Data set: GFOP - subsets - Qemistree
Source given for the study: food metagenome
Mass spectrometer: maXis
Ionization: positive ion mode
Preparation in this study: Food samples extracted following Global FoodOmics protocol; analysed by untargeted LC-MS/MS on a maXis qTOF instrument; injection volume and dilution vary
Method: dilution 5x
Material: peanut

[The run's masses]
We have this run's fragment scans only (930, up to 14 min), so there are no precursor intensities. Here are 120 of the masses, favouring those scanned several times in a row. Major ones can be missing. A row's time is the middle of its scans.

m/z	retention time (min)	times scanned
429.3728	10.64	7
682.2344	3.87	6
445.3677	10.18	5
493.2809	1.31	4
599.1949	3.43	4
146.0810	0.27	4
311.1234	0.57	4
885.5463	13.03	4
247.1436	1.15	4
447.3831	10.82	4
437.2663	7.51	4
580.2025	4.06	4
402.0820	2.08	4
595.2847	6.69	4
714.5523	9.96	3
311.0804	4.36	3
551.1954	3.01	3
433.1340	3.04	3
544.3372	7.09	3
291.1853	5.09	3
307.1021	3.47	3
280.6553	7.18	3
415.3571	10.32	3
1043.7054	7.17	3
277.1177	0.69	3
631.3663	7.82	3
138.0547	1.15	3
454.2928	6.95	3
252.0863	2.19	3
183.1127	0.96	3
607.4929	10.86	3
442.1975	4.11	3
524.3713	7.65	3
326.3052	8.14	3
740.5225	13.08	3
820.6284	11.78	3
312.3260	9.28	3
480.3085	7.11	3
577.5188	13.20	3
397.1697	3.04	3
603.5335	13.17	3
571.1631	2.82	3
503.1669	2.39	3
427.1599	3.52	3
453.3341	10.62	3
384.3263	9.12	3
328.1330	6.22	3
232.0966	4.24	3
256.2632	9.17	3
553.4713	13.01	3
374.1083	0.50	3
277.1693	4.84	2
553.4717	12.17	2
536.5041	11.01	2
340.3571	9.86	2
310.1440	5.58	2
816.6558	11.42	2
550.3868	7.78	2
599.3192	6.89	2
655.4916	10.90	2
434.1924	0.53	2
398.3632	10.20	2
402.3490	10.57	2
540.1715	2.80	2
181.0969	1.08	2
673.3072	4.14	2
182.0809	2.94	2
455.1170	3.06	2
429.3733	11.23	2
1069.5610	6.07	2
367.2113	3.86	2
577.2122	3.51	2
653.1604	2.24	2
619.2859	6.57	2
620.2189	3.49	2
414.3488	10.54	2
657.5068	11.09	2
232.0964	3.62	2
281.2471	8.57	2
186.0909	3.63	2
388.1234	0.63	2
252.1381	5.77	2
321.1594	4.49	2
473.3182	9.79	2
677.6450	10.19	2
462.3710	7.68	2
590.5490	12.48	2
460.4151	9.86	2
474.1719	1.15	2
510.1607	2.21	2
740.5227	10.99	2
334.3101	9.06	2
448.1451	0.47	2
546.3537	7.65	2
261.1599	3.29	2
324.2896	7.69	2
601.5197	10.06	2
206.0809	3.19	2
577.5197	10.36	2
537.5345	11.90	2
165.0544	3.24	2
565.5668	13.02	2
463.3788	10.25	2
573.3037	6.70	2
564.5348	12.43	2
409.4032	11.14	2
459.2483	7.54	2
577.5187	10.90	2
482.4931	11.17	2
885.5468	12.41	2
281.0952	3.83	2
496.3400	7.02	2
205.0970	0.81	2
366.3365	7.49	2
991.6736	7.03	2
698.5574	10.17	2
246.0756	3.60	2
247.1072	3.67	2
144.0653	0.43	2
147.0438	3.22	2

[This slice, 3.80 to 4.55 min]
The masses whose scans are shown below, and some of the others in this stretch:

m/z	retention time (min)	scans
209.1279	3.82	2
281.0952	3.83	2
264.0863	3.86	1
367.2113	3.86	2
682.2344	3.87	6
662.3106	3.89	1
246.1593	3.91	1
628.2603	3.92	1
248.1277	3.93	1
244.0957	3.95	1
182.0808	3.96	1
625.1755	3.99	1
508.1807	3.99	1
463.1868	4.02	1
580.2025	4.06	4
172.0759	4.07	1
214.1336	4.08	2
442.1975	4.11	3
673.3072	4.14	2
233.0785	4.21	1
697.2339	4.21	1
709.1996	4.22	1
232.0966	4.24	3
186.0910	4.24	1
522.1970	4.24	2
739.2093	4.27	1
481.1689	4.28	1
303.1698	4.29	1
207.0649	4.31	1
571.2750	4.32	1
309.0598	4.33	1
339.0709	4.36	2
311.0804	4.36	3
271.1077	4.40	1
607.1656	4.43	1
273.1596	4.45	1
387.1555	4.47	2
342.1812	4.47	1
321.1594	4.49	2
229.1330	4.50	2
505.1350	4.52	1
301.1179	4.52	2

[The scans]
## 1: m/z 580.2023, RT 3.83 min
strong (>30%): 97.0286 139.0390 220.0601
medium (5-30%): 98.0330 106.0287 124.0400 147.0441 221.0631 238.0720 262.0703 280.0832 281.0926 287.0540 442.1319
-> Assigned product ions: 287.0540 C15H11O6+, 220.0601 C11H10NO4+, 139.0390 C7H7O3+, 97.0286 C5H5O2+. Likely formula C27H33NO13 ([M+H]+, ion C27H34NO13+). Likely class: Organooxygen compounds.

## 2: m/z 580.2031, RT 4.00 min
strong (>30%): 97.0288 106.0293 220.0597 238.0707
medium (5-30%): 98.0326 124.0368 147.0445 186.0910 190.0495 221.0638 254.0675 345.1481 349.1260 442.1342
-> Peaks explained: 238.0707 C11H12NO5+, 220.0597 C11H10NO4+, 97.0288 C5H5O2+. Likely formula C27H33NO13 ([M+H]+, ion C27H34NO13+).

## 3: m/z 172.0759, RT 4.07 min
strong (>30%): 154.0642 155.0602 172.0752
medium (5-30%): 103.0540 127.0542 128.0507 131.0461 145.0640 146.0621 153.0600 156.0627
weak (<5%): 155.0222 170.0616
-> Losses from the precursor: H2O to 154.0642, HCN to 145.0640, CH3NO to 127.0542. By mass alone: 127.0542 C10H7+, 103.0540 C8H7+. No formula scored well. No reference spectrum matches.

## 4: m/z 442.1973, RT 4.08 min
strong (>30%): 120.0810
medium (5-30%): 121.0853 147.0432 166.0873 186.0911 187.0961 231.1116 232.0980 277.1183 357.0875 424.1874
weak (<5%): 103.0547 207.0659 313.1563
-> Likely formula C23H27N3O6 ([M+H]+, ion C23H28N3O6+). Likely class: Carboxylic acids and derivatives.
Possible structures for C23H27N3O6 [M+H]+ (probability): NC(CCC(=O)NC(Cc1ccccc1)C(=O)NC(Cc1ccccc1)C(=O)O)C(=O)O (in silico) (0.09) | NC(CCC(=O)NC(Cc1ccccc1)C(=O)O)C(=O)NC(Cc1ccccc1)C(=O)O (in silico) (0.08) | Glu-Phe-Phe, NC(CCC(=O)O)C(=O)NC(Cc1ccccc1)C(=O)NC(Cc1ccccc1)C(=O)O (0.04) | not listed (0.79)

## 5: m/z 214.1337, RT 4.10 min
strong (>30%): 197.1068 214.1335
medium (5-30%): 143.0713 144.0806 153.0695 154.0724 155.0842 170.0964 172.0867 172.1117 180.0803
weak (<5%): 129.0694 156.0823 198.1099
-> Likely formula C13H15N3 ([M+H]+, ion C13H16N3+).

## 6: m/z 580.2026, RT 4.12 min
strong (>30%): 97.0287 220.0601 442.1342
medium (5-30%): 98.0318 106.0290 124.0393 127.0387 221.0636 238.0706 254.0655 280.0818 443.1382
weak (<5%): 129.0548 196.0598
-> Assigned ions: 442.1342 C19H24NO11+, 254.0655 C11H12NO6+, 238.0706 C11H12NO5+, 220.0601 C11H10NO4+, 124.0393 C6H6NO2+, 97.0287 C5H5O2+. Likely formula C27H33NO13 ([M+H]+, ion C27H34NO13+).

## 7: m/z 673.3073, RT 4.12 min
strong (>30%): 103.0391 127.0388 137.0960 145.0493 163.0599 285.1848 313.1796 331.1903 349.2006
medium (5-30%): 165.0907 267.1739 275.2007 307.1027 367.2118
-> Losses from the precursor: C12H20O10 to 349.2006. Fragments: 285.1848 C19H25O2+, 145.0493 C6H9O4+, 137.0960 C9H13O+, 127.0388 C6H7O3+. Likely formula C32H48O15 ([M+H]+, ion C32H49O15+).

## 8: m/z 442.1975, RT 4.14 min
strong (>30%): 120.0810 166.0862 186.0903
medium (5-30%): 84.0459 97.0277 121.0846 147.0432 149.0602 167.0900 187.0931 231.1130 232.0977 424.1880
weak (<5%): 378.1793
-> Fragments: 232.0977 C13H14NO3+, 231.1130 C13H15N2O2+, 166.0862 C9H12NO2+, 120.0810 C8H10N+. Likely formula C23H27N3O6 ([M+H]+, ion C23H28N3O6+). Likely class: Carboxylic acids and derivatives.
Possible structures for C23H27N3O6 [M+H]+ (probability): NC(CCC(=O)NC(Cc1ccccc1)C(=O)NC(Cc1ccccc1)C(=O)O)C(=O)O (in silico) (0.09) | NC(CCC(=O)NC(Cc1ccccc1)C(=O)O)C(=O)NC(Cc1ccccc1)C(=O)O (in silico) (0.08) | Glu-Phe-Phe, NC(CCC(=O)O)C(=O)NC(Cc1ccccc1)C(=O)NC(Cc1ccccc1)C(=O)O (0.04) | not listed (0.79)

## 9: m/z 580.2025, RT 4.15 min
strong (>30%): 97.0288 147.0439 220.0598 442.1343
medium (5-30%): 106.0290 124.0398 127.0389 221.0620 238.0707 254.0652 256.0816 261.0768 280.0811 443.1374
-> Fragments: 220.0598 C11H10NO4+, 97.0288 C5H5O2+. Likely formula C27H33NO13 ([M+H]+, ion C27H34NO13+).

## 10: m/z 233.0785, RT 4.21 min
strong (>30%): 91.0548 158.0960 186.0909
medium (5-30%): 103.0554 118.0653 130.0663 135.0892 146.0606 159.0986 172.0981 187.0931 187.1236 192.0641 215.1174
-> Best ion formula, uncertain: C11H14NaO4+. Much of the strong signal is not assigned to this ion.

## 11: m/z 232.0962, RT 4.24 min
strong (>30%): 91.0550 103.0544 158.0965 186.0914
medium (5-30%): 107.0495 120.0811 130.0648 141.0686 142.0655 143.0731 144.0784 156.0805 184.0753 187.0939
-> Likely formula C13H13NO3 ([M+H]+, ion C13H14NO3+). Likely class: Carboxylic acids and derivatives.
Possible structures for C13H13NO3 [M+H]+ (probability): 2-(furan-2-ylamino)-3-phenylpropanoic acid, O=C(O)C(Cc1ccccc1)Nc1ccco1 (0.14) | O=C(O)C(Cc1ccccc1)N1CC=CC1=O (in silico) (0.14) | 2-(but-3-ynoylamino)-3-phenylpropanoic acid, C#CCC(=O)NC(Cc1ccccc1)C(=O)O (0.03) | not listed (0.69)

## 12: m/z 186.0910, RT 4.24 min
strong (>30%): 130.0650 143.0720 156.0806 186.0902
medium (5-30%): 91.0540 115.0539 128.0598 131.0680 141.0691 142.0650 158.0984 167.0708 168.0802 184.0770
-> Losses from the precursor: CH2O to 156.0806, CH3NO to 141.0691. Likely formula C12H11NO ([M+H]+, ion C12H12NO+).

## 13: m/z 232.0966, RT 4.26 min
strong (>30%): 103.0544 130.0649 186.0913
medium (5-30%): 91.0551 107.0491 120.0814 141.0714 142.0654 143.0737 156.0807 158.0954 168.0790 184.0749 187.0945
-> Likely formula C13H13NO3 ([M+H]+, ion C13H14NO3+). Likely class: Carboxylic acids and derivatives.
Possible structures for C13H13NO3 [M+H]+ (probability): 2-(furan-2-ylamino)-3-phenylpropanoic acid, O=C(O)C(Cc1ccccc1)Nc1ccco1 (0.14) | O=C(O)C(Cc1ccccc1)N1CC=CC1=O (in silico) (0.14) | 2-(but-3-ynoylamino)-3-phenylpropanoic acid, C#CCC(=O)NC(Cc1ccccc1)C(=O)O (0.03) | not listed (0.69)

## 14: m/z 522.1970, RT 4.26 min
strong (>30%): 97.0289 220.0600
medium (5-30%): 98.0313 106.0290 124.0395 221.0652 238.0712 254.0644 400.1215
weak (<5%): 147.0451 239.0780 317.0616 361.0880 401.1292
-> Fragments: 220.0600 C11H10NO4+, 97.0289 C5H5O2+. Likely formula C25H31NO11 ([M+H]+, ion C25H32NO11+). Likely class: Organooxygen compounds.
Possible structures for C25H31NO11 [M+H]+ (probability): O=C(OCC1(O)COC(OC2C(OCCc3ccccc3)OC(CO)C(O)C2O)C1O)c1cccnc1 (in silico) (0.17) | not listed (0.83)

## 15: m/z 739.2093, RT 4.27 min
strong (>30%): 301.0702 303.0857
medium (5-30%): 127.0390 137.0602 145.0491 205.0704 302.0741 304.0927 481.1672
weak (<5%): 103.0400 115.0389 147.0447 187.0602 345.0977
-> Fragment formulas: 303.0857 C16H15O6+, 301.0702 C16H13O6+, 145.0491 C6H9O4+, 127.0390 C6H7O3+. Likely formula C33H38O19 ([M+H]+, ion C33H39O19+). Likely class: Flavonoids.

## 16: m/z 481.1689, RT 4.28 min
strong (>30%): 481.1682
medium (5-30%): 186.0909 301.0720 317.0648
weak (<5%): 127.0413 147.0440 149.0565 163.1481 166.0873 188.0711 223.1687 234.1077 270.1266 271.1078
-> By mass alone: 163.1481 C12H19+. No formula scored well. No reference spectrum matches.

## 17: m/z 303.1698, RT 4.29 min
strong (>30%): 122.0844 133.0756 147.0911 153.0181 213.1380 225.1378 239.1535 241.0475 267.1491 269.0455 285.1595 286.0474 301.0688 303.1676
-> Losses from the precursor: H2O to 285.1595, 2 H2O to 267.1491, CH2O2 + H2O to 239.1535. By mass alone: 147.0911 C9H11N2+, 133.0756 C8H9N2+. No formula scored well. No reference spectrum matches.

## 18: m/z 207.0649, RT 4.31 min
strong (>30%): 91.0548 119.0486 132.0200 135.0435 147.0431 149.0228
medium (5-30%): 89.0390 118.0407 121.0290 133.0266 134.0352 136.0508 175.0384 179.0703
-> Losses from the precursor: CO to 179.0703, CH4O to 175.0384, C2H4O2 to 147.0431. Likely Sinapic acid, COc1cc(C=CC(=O)O)cc(OC)c1O (C11H12O5, [M+H-H2O]+). Likely class: Cinnamic acids and derivatives.
Possible structures for C11H12O5 [M+H-H2O]+ (probability): Sinapic acid, COc1cc(C=CC(=O)O)cc(OC)c1O (0.81) | not listed (0.19)

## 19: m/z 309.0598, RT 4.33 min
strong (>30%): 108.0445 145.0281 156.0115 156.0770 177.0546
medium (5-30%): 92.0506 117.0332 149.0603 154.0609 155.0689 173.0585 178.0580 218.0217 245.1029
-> By mass alone: 156.0770 C6H10N3O2+, 154.0609 C6H8N3O2+, 108.0445 C6H6NO+. No formula scored well. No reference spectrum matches.

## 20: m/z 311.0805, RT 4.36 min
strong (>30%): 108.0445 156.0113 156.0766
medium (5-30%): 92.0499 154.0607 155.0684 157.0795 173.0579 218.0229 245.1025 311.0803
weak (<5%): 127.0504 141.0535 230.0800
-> Likely Sulfadimethoxine, COc1cc(NS(=O)(=O)c2ccc(N)cc2)nc(OC)n1 (C12H14N4O4S, [M+H]+). Likely class: Benzene and substituted derivatives.
Possible structures for C12H14N4O4S [M+H]+ (probability): Sulfadimethoxine, COc1cc(NS(=O)(=O)c2ccc(N)cc2)nc(OC)n1 (0.79) | sulphamoprine, COc1cc(OC)nc(NS(=O)(=O)c2ccc(N)cc2)n1 (0.09) | Sulfadoxine, COc1ncnc(NS(=O)(=O)c2ccc(N)cc2)c1OC (0.05) | not listed (0.07)

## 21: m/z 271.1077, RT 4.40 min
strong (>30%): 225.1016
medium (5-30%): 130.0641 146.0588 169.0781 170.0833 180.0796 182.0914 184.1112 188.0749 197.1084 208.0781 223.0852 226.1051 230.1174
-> Losses from the precursor: CH2O2 to 225.1016, C2H2O3 to 197.1084. No formula scored well. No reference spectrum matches.

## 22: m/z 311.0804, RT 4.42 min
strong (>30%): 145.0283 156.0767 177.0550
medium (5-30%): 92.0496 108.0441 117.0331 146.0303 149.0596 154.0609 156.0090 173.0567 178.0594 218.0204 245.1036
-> [M+H]+ of C12H14N4O4S; a weak lead is Sulfadimethoxine, COc1cc(NS(=O)(=O)c2ccc(N)cc2)nc(OC)n1 or something close to it.
Possible structures for C12H14N4O4S [M+H]+ (probability): Sulfadimethoxine, COc1cc(NS(=O)(=O)c2ccc(N)cc2)nc(OC)n1 (0.22) | sulphamoprine, COc1cc(OC)nc(NS(=O)(=O)c2ccc(N)cc2)n1 (0.06) | not listed (0.72)

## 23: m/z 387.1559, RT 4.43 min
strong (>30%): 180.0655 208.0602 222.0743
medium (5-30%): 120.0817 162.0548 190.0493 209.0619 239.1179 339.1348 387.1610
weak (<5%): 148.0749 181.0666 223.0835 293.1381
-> Best ion formula, uncertain: C20H23N2O6+. A better scan would help confirm this.

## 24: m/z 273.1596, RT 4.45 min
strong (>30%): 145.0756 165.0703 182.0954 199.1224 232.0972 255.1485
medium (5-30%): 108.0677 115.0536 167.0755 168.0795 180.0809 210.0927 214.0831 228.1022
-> Losses from the precursor: H2O to 255.1485, C2H7N to 228.1022, C3H9NO2 to 182.0954. Peaks explained: 255.1485 C16H19N2O+, 199.1224 C13H15N2+, 145.0756 C9H9N2+. Best ion formula, uncertain: C16H21N2O2+.
Possible structures for C16H20N2O2 [M+H]+ (probability): CN(C)C1CCc2c(c3ccccc3n2CC(=O)O)C1 (0.10) | CCOC(=O)Cc1c2n(c3ccccc13)CC(N)CC2 (0.06) | not listed (0.84)

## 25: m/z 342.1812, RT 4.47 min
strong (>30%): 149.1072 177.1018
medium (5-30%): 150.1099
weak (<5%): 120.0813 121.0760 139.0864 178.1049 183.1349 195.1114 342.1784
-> Peaks explained: 177.1018 C10H13N2O+, 149.1072 C9H13N2+. Best ion formula, uncertain: C19H24N3O3+.

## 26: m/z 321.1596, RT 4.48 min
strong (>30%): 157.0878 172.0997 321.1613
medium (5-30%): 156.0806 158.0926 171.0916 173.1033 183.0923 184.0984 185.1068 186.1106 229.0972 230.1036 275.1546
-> Assigned ions: 275.1546 C19H19N2+, 229.0972 C13H13N2O2+, 185.1068 C12H13N2+, 183.0923 C12H11N2+, 171.0916 C11H11N2+, 156.0806 C11H10N+. Likely formula C20H20N2O2 ([M+H]+, ion C20H21N2O2+).

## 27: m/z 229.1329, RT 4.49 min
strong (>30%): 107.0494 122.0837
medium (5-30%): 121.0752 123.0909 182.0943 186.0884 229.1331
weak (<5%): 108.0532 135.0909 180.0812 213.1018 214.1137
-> Best ion formula, uncertain: C14H17N2O+. The call may need more than this one scan.

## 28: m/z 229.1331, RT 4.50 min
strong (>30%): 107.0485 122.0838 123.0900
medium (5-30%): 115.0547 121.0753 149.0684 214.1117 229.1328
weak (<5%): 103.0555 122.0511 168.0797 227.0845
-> Fragment formulas: 121.0753 C7H9N2+, 115.0547 C9H7+, 107.0485 C7H7O+. Likely formula C14H16N2O ([M+H]+, ion C14H17N2O+).

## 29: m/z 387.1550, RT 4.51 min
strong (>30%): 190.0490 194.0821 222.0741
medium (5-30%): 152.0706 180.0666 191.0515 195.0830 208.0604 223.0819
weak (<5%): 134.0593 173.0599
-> Fragments: 208.0604 C10H10NO4+, 194.0821 C10H12NO3+, 190.0490 C10H8NO3+, 173.0599 C11H9O2+, 152.0706 C8H10NO2+, 134.0593 C8H8NO+. Best ion formula, uncertain: C20H23N2O6+.

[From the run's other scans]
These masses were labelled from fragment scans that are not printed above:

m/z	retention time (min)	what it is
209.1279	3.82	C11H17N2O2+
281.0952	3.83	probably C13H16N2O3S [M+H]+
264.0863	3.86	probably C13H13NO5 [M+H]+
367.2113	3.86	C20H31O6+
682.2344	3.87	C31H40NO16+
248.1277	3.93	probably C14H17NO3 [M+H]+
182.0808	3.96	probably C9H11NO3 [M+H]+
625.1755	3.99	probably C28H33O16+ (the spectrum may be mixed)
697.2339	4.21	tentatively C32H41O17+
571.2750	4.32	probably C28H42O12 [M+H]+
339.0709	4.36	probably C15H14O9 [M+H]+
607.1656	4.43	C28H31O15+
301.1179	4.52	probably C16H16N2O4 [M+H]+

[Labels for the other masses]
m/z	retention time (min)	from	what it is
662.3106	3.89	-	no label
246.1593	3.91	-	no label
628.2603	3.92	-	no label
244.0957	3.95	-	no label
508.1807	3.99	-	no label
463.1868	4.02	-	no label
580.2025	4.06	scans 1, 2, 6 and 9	probably C27H33NO13 [M+H]+
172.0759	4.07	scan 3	no label
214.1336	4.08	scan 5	probably C13H15N3 [M+H]+
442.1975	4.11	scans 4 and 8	probably C23H27N3O6 [M+H]+
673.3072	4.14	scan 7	probably C32H48O15 [M+H]+
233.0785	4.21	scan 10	tentatively C11H14NaO4+ (the spectrum may be mixed)
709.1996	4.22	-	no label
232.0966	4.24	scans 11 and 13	probably C13H13NO3 [M+H]+
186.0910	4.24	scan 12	probably C12H11NO [M+H]+
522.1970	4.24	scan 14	probably C25H31NO11 [M+H]+
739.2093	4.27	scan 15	probably C33H38O19 [M+H]+
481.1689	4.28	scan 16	no label
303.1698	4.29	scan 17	no label
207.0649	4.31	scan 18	likely Sinapic acid, C11H12O5 [M+H-H2O]+
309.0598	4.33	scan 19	no label
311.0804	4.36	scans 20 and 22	likely Sulfadimethoxine, C12H14N4O4S [M+H]+, often an added standard
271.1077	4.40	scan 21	no label
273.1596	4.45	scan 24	tentatively C16H21N2O2+
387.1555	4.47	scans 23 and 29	tentatively C20H23N2O6+
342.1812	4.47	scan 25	tentatively C19H24N3O3+
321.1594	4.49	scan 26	probably C20H20N2O2 [M+H]+
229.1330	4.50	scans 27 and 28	probably C14H16N2O [M+H]+
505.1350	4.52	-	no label